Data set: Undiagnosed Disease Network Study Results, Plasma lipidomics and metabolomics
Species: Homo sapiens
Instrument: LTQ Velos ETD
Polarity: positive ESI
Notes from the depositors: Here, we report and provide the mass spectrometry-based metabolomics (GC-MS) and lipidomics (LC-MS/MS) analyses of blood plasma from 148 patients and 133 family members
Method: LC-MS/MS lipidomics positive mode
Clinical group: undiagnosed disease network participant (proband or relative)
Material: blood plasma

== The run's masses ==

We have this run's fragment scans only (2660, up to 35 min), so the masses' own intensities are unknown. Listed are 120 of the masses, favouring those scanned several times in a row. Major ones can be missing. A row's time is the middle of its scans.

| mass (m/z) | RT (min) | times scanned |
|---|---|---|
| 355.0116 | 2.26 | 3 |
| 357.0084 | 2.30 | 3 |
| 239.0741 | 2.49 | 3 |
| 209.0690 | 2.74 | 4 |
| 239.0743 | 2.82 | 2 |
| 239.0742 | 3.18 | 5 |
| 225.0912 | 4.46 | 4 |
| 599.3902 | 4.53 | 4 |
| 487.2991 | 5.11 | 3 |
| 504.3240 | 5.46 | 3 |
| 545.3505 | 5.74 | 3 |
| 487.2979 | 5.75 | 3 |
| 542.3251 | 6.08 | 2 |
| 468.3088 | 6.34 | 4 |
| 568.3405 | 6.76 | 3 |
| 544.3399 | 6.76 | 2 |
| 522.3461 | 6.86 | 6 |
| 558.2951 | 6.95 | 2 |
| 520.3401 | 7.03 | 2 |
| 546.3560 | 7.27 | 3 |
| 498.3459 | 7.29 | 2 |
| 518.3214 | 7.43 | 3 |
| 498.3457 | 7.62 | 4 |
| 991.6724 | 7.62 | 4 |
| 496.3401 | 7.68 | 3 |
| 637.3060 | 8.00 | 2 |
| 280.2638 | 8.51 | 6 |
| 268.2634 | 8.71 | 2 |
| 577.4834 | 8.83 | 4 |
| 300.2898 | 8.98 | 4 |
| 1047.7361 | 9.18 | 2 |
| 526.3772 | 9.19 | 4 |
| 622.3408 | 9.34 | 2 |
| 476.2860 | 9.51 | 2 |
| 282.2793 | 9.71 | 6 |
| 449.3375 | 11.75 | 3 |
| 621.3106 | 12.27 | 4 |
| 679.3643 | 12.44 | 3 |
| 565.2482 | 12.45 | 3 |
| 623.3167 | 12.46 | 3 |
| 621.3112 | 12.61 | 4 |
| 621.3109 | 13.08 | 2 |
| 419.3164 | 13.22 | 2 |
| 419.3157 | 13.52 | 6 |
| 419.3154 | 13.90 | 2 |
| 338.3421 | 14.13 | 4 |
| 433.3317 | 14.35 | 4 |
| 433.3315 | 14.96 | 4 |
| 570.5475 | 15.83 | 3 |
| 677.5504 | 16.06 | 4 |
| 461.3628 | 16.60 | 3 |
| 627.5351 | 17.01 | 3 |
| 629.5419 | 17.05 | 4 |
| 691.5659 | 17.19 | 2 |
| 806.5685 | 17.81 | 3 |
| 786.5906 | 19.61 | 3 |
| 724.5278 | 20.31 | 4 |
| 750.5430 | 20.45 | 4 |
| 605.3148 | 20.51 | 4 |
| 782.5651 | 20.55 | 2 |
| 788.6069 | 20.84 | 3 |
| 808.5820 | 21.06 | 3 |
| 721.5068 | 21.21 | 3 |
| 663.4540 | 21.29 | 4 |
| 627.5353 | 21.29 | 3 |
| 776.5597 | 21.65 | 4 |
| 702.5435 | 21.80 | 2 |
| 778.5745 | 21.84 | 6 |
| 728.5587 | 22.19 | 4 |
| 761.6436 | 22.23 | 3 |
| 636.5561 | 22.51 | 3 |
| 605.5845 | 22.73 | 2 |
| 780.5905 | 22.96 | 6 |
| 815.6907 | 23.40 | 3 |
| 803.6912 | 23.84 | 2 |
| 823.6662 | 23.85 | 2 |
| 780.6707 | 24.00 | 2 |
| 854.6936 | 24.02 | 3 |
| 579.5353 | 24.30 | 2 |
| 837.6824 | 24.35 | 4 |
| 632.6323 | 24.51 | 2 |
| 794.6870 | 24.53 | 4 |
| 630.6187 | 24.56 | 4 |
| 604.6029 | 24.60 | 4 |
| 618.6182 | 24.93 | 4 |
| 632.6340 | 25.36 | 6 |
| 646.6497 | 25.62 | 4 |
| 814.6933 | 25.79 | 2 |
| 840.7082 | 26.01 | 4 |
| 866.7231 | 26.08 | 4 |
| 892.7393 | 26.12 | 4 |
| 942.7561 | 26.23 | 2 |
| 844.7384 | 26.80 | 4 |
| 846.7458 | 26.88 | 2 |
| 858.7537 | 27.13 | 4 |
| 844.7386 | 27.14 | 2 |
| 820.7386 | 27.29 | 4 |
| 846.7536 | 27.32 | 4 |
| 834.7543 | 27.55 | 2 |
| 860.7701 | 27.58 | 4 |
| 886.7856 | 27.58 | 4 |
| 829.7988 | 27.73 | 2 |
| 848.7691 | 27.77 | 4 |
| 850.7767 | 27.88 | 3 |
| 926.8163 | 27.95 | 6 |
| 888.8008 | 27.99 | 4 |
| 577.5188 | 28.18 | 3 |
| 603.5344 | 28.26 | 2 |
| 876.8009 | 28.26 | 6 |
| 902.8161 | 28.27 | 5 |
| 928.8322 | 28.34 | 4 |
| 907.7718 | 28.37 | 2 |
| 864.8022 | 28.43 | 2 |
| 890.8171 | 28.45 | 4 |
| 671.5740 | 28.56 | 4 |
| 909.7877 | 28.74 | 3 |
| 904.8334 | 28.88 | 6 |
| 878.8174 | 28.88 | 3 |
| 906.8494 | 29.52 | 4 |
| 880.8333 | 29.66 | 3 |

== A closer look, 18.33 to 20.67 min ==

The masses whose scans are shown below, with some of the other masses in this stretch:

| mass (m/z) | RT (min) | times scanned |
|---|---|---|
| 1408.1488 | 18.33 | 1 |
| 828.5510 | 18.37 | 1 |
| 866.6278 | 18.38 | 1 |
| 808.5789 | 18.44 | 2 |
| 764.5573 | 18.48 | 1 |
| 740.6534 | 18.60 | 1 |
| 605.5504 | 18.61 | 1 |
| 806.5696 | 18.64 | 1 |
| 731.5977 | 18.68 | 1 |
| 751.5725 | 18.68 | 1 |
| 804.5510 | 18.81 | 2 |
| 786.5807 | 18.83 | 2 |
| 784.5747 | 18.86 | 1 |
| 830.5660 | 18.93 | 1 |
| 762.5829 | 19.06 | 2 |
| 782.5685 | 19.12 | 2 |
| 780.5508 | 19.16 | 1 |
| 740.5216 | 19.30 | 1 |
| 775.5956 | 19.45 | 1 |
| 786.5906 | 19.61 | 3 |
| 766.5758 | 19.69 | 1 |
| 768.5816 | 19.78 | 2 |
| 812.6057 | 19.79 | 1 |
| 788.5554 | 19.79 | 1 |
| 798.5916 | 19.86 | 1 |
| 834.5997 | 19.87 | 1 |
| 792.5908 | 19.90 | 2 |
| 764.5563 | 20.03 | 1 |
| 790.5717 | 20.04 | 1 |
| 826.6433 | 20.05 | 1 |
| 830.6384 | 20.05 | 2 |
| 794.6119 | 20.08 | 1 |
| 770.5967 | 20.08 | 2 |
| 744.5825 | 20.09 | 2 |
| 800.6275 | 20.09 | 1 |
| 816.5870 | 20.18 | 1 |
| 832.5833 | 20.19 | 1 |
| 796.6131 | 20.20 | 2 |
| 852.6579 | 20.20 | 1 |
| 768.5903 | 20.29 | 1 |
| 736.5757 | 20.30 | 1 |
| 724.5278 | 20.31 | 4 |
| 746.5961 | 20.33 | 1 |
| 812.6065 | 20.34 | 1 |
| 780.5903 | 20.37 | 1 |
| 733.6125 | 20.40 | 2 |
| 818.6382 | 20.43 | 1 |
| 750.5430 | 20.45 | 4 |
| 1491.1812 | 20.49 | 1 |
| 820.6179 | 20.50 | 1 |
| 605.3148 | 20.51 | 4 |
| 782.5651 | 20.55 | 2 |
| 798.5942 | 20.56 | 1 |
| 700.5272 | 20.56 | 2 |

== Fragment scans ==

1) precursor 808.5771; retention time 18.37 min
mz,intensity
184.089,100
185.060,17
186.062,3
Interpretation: Tentatively the lipid PC 38:6 (C46H80NO8P, [M+H]+). The selected precursor is its M+2 isotope peak.

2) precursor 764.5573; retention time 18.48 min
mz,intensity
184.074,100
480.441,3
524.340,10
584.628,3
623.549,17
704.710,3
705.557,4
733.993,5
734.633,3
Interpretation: Level 3: PC O-36:6 | C44H78NO7P | [M+H]+.
Fragment ions:
184.074 C5H15NO4P+
705.557 C43H78O5P+ (CHNO2 lost)

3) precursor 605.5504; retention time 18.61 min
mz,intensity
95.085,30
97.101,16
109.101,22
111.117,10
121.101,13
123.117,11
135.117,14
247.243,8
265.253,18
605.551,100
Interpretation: C39H73O4+; most likely C39H74O5 as [M+H-H2O]+. No structure assigned. Class: Glycerolipids.
Fragment ions:
95.085 C7H11+
97.101 C7H13+
109.101 C8H13+
111.117 C8H15+
121.101 C9H13+
123.117 C9H15+
135.117 C10H15+
247.243 C18H31+
265.253 C18H33O+
605.551 C39H73O4+ precursor

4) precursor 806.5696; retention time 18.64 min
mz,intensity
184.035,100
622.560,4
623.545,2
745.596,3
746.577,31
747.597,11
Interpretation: Best ion formula, uncertain: C46H81NO8P+. This scan alone may not settle the call.

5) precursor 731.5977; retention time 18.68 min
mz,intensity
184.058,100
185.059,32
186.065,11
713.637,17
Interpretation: Best ion formula, uncertain: C41H82N2O6P+. The selected precursor is its M+2 isotope peak.

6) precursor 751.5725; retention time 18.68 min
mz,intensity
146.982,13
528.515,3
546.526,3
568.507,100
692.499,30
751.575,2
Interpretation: [M+Na]+ of SM 36:2;O2, C41H81N2O6P.
Fragment ions:
146.982 C2H5NaO4P+
692.499 C38H72NNaO6P+ (C3H9N lost)
751.575 C41H81N2NaO6P+ precursor

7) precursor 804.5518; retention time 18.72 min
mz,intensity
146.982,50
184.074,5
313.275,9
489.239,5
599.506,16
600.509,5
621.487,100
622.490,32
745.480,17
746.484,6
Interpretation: C44H80NNaO8P+; most likely C44H80NO8P as [M+Na]+. No structure assigned. Class: Glycerophospholipids.
Fragment ions:
146.982 C2H5NaO4P+
313.275 C19H37O3+
489.239 C25H39NaO6P+
599.506 C39H67O4+
745.480 C41H71NaO8P+ (C3H9N lost)

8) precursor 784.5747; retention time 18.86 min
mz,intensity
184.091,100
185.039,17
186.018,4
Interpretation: Best ion formula, uncertain: C44H81NO8P+. The selected precursor is its M+2 isotope peak.

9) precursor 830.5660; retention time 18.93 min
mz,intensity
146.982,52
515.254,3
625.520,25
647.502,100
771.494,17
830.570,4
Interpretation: C46H82NNaO8P+; most likely C46H82NO8P as [M+Na]+. No structure assigned. Class: Glycerophospholipids.
Fragment ions:
146.982 C2H5NaO4P+
625.520 C41H69O4+
771.494 C43H73NaO8P+ (C3H9N lost)
830.570 C46H82NNaO8P+ precursor

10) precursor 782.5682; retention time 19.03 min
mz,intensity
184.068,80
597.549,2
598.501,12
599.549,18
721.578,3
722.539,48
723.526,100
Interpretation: Best ion formula, uncertain: C44H81NO8P+.

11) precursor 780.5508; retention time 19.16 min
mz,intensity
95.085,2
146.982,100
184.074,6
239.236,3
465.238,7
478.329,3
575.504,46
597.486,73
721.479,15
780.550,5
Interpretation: C42H80NNaO8P+; most likely C42H80NO8P as [M+Na]+. No structure assigned. Class: Glycerophospholipids.
Fragment ions:
146.982 C2H5NaO4P+
465.238 C23H39NaO6P+
575.504 C37H67O4+
721.479 C39H71NaO8P+ (C3H9N lost)
780.550 C42H80NNaO8P+ precursor

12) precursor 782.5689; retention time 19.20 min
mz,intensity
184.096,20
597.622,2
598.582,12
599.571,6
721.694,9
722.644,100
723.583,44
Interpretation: Best ion formula, uncertain: C44H81NO8P+.

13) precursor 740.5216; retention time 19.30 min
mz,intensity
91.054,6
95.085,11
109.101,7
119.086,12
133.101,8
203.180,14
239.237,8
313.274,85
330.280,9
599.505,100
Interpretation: PE 36:4, C41H74NO8P, [M+H]+; phosphatidylethanolamine by its class-specific fragments. Sum composition; the individual chains are not resolved.
Fragment ions:
91.054 C7H7+
95.085 C7H11+
109.101 C8H13+
119.086 C9H11+
133.101 C10H13+
203.180 C15H23+
239.237 C16H31O+
313.274 C19H37O3+
330.280 C22H36NO+
599.505 C39H67O4+ (C2H8NO4P lost)

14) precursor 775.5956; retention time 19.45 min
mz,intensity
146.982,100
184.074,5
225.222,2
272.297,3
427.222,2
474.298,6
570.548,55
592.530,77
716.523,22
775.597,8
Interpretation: Best ion formula, uncertain: C42H84N2O8P+. This scan alone may not settle the call.
Fragment ions:
184.074 C5H15NO4P+
474.298 C24H45NO6P+
592.530 C37H70NO4+ (C5H14NO4P lost)
716.523 C39H75NO8P+ (C3H9N lost)
775.597 C42H84N2O8P+ precursor

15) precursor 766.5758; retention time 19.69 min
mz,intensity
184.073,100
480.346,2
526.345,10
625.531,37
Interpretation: Best ion formula, uncertain: C44H81NO7P+. Class: Glycerophospholipids.
Fragment ions:
184.073 C5H15NO4P+
625.531 C38H74O4P+ (C6H7NO3 lost)

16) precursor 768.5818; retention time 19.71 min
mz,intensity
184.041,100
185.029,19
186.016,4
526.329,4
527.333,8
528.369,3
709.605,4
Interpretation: Best ion formula, uncertain: C44H81NO7P+. The selected precursor is its M+2 isotope peak.

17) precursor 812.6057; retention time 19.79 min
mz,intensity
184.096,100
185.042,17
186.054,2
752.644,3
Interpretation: Best ion formula, uncertain: C46H85NO8P+. The selected precursor is its M+2 isotope peak.

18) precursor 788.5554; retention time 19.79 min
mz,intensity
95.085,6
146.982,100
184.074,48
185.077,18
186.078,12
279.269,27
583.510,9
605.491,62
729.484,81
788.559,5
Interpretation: [M+Na]+ of PC O-36:5, C44H80NO7P.
Fragment ions:
95.085 C7H11+
146.982 C2H5NaO4P+
279.269 C19H35O+
583.510 C39H67O3+
729.484 C41H71NaO7P+ (C3H9N lost)
788.559 C44H80NNaO7P+ precursor

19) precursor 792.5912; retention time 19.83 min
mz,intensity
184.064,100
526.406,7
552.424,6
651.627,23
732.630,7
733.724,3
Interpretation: Best ion formula, uncertain: C46H83NO7P+. This scan alone may not settle the call.

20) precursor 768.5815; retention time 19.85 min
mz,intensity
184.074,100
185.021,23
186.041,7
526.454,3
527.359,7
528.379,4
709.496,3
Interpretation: Best ion formula, uncertain: C44H81NO7P+. The selected precursor is its M+2 isotope peak.

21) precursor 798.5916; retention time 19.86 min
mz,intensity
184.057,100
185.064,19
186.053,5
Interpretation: Best ion formula, uncertain: C45H83NO8P+. The selected precursor is its M+2 isotope peak.

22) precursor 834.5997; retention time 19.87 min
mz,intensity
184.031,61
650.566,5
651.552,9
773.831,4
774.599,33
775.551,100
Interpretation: C48H85NO8P+; most likely C48H84NO8P as [M+H]+. No structure assigned.
Fragment ions:
651.552 C47H71O+
775.551 C45H78NO7P+•

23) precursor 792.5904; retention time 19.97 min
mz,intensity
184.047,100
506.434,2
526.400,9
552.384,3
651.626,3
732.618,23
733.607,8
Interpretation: Best ion formula, uncertain: C46H83NO7P+. Some main peaks are unassigned, so the spectrum may be mixed.

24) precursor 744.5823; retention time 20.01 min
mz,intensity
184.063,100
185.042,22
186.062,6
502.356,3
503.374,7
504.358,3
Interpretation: Best ion formula, uncertain: C42H81NO7P+. The selected precursor is its M+2 isotope peak.

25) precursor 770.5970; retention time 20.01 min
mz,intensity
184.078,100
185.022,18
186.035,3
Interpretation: Best ion formula, uncertain: C44H83NO7P+. The selected precursor is its M+2 isotope peak.

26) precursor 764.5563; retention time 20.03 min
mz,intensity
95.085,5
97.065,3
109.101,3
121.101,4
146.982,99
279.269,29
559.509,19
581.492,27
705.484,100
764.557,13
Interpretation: C42H80NNaO7P+; most likely C42H80NO7P as [M+Na]+. No structure assigned. Class: Glycerophospholipids.
Fragment ions:
95.085 C7H11+
146.982 C2H5NaO4P+
279.269 C19H35O+
559.509 C37H67O3+
705.484 C39H71NaO7P+ (C3H9N lost)
764.557 C42H80NNaO7P+ precursor

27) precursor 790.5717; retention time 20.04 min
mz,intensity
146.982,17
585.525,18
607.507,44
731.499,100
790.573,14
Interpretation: C44H82NNaO7P+; most likely C44H82NO7P as [M+Na]+. No structure assigned. Class: Glycerophospholipids.
Fragment ions:
146.982 C2H5NaO4P+
731.499 C41H73NaO7P+ (C3H9N lost)
790.573 C44H82NNaO7P+ precursor

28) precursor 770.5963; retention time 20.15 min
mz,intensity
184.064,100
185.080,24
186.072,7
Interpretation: Best ion formula, uncertain: C44H83NO7P+. The selected precursor is its M+2 isotope peak.

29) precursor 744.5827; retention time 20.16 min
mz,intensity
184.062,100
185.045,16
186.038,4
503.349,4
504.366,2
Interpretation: Best ion formula, uncertain: C42H81NO7P+. The selected precursor is its M+2 isotope peak.

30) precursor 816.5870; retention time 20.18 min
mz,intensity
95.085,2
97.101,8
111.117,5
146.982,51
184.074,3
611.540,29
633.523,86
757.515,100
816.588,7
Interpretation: C46H84NNaO7P+; most likely C46H84NO7P as [M+Na]+. No structure assigned. Class: Glycerophospholipids.
Fragment ions:
97.101 C7H13+
111.117 C8H15+
146.982 C2H5NaO4P+
611.540 C41H71O3+
757.515 C43H75NaO7P+ (C3H9N lost)
816.588 C46H84NNaO7P+ precursor

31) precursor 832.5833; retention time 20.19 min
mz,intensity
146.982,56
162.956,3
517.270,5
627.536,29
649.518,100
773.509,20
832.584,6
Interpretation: Tentatively the lipid PC 38:4 (C46H84NO8P, [M+Na]+).
Fragment ions:
146.982 C2H5NaO4P+
517.270 C27H43NaO6P+
627.536 C41H71O4+
773.509 C43H75NaO8P+ (C3H9N lost)
832.584 C46H84NNaO8P+ precursor

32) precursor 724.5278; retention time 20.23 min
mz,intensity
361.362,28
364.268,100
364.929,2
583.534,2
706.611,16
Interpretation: Best ion formula, uncertain: C41H75NO7P+.

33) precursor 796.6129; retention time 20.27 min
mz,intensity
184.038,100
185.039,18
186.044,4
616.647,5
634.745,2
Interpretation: Tentatively the lipid PC O-38:5 (C46H84NO7P, [M+H]+). The selected precursor is its M+2 isotope peak.

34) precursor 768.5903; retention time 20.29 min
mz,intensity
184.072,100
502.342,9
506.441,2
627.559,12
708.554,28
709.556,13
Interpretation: Best ion formula, uncertain: C44H83NO7P+.

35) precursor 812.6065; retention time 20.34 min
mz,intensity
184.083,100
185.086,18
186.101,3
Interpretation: Best ion formula, uncertain: C46H85NO8P+. The selected precursor is its M+2 isotope peak.

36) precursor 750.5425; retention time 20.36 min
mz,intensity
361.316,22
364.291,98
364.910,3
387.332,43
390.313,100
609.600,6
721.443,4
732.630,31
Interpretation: Best ion formula, uncertain: C43H77NO7P+. This scan alone may not settle the call.

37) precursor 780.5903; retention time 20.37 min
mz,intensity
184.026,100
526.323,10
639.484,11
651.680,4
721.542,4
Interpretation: Best ion formula, uncertain: C45H83NO7P+. Some main peaks are unassigned, so the spectrum may be mixed.

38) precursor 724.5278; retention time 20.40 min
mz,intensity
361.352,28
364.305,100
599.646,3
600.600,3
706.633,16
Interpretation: Best ion formula, uncertain: C41H75NO7P+. This scan alone may not settle the call.

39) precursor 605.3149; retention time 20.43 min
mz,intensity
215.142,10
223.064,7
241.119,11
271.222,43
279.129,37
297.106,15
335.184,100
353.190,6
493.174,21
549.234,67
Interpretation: The ion is C33H51O6P2+. This scan alone may not settle the call.

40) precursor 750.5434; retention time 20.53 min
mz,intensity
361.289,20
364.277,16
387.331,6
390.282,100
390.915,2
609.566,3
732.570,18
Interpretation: The ion is C43H77NO7P+. This scan alone may not settle the call.

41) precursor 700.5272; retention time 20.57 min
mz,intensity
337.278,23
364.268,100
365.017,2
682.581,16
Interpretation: The ion is C39H75NO7P+. This scan alone may not settle the call.

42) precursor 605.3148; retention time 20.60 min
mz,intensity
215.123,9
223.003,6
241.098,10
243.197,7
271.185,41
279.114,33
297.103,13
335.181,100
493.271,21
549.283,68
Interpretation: The ion is C33H51O6P2+. This scan alone may not settle the call. Some main peaks are unassigned, so the spectrum may be mixed.

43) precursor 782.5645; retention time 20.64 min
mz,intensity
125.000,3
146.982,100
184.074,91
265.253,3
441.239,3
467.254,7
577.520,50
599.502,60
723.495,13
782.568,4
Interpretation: The ion is C42H82NNaO8P+. Class: Glycerophospholipids.
Fragment ions:
146.982 C2H5NaO4P+
467.254 C23H41NaO6P+
577.520 C37H69O4+
723.495 C39H73NaO8P+ (C3H9N lost)
782.568 C42H82NNaO8P+ precursor

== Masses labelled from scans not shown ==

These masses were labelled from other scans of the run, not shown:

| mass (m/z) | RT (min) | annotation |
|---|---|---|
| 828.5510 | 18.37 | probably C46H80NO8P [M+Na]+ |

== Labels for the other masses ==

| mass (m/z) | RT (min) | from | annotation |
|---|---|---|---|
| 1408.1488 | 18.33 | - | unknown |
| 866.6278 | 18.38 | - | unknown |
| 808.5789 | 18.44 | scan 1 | perhaps an isotope peak of C46H81NO8P+ |
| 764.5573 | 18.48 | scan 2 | PC O-36:6, C44H78NO7P [M+H]+ |
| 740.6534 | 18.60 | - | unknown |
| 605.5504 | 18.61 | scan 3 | probably C39H74O5 [M+H-H2O]+ |
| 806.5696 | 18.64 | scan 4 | tentatively C46H81NO8P+ |
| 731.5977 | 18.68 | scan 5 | perhaps an isotope peak of C41H82N2O6P+ |
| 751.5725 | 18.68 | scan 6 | SM 36:2;O2, C41H81N2O6P [M+Na]+ |
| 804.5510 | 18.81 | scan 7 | probably C44H80NO8P [M+Na]+ |
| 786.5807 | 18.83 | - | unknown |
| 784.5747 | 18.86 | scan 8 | perhaps an isotope peak of C44H81NO8P+ |
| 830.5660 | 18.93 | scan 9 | probably C46H82NO8P [M+Na]+ |
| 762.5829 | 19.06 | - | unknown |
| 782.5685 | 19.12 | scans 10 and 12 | tentatively C44H81NO8P+ |
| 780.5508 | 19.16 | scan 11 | probably C42H80NO8P [M+Na]+ |
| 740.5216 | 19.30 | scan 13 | PE 36:4, C41H74NO8P [M+H]+ |
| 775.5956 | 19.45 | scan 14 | tentatively C42H84N2O8P+ |
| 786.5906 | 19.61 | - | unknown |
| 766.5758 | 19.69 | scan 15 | tentatively C44H81NO7P+ |
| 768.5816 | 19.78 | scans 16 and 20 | perhaps an isotope peak of C44H81NO7P+ |
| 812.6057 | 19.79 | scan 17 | perhaps an isotope peak of C46H85NO8P+ |
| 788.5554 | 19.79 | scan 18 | PC O-36:5, C44H80NO7P [M+Na]+ |
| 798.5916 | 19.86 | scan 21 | perhaps an isotope peak of C45H83NO8P+ |
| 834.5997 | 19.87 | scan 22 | probably C48H84NO8P [M+H]+ |
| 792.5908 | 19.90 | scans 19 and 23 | tentatively C46H83NO7P+ |
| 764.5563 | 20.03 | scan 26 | probably C42H80NO7P [M+Na]+ |
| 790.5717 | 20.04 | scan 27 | probably C44H82NO7P [M+Na]+ |
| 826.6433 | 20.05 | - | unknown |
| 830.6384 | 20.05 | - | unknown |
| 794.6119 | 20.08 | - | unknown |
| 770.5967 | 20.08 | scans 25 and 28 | perhaps an isotope peak of C44H83NO7P+ |
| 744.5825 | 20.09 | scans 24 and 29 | perhaps an isotope peak of C42H81NO7P+ |
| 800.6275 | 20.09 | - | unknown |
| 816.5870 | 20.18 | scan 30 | probably C46H84NO7P [M+Na]+ |
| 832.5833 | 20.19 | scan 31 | tentatively PC 38:4, C46H84NO8P [M+Na]+ |
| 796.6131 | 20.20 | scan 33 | perhaps an isotope peak of C46H85NO7P+ |
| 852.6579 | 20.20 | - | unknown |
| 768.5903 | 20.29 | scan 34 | tentatively C44H83NO7P+ |
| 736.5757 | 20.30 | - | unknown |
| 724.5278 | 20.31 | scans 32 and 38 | tentatively C41H75NO7P+ |
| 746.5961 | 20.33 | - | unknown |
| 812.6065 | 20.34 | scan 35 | perhaps an isotope peak of C46H85NO8P+ |
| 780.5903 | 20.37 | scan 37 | tentatively C45H83NO7P+ (the spectrum may be mixed) |
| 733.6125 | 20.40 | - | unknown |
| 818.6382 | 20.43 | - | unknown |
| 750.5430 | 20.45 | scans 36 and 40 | tentatively C43H77NO7P+ |
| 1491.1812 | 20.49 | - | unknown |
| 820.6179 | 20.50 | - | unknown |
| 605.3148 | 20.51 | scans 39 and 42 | probably C33H51O6P2+ |
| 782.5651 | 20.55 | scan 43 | C42H82NNaO8P+ |
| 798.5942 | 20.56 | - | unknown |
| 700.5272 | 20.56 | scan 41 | probably C39H75NO7P+ |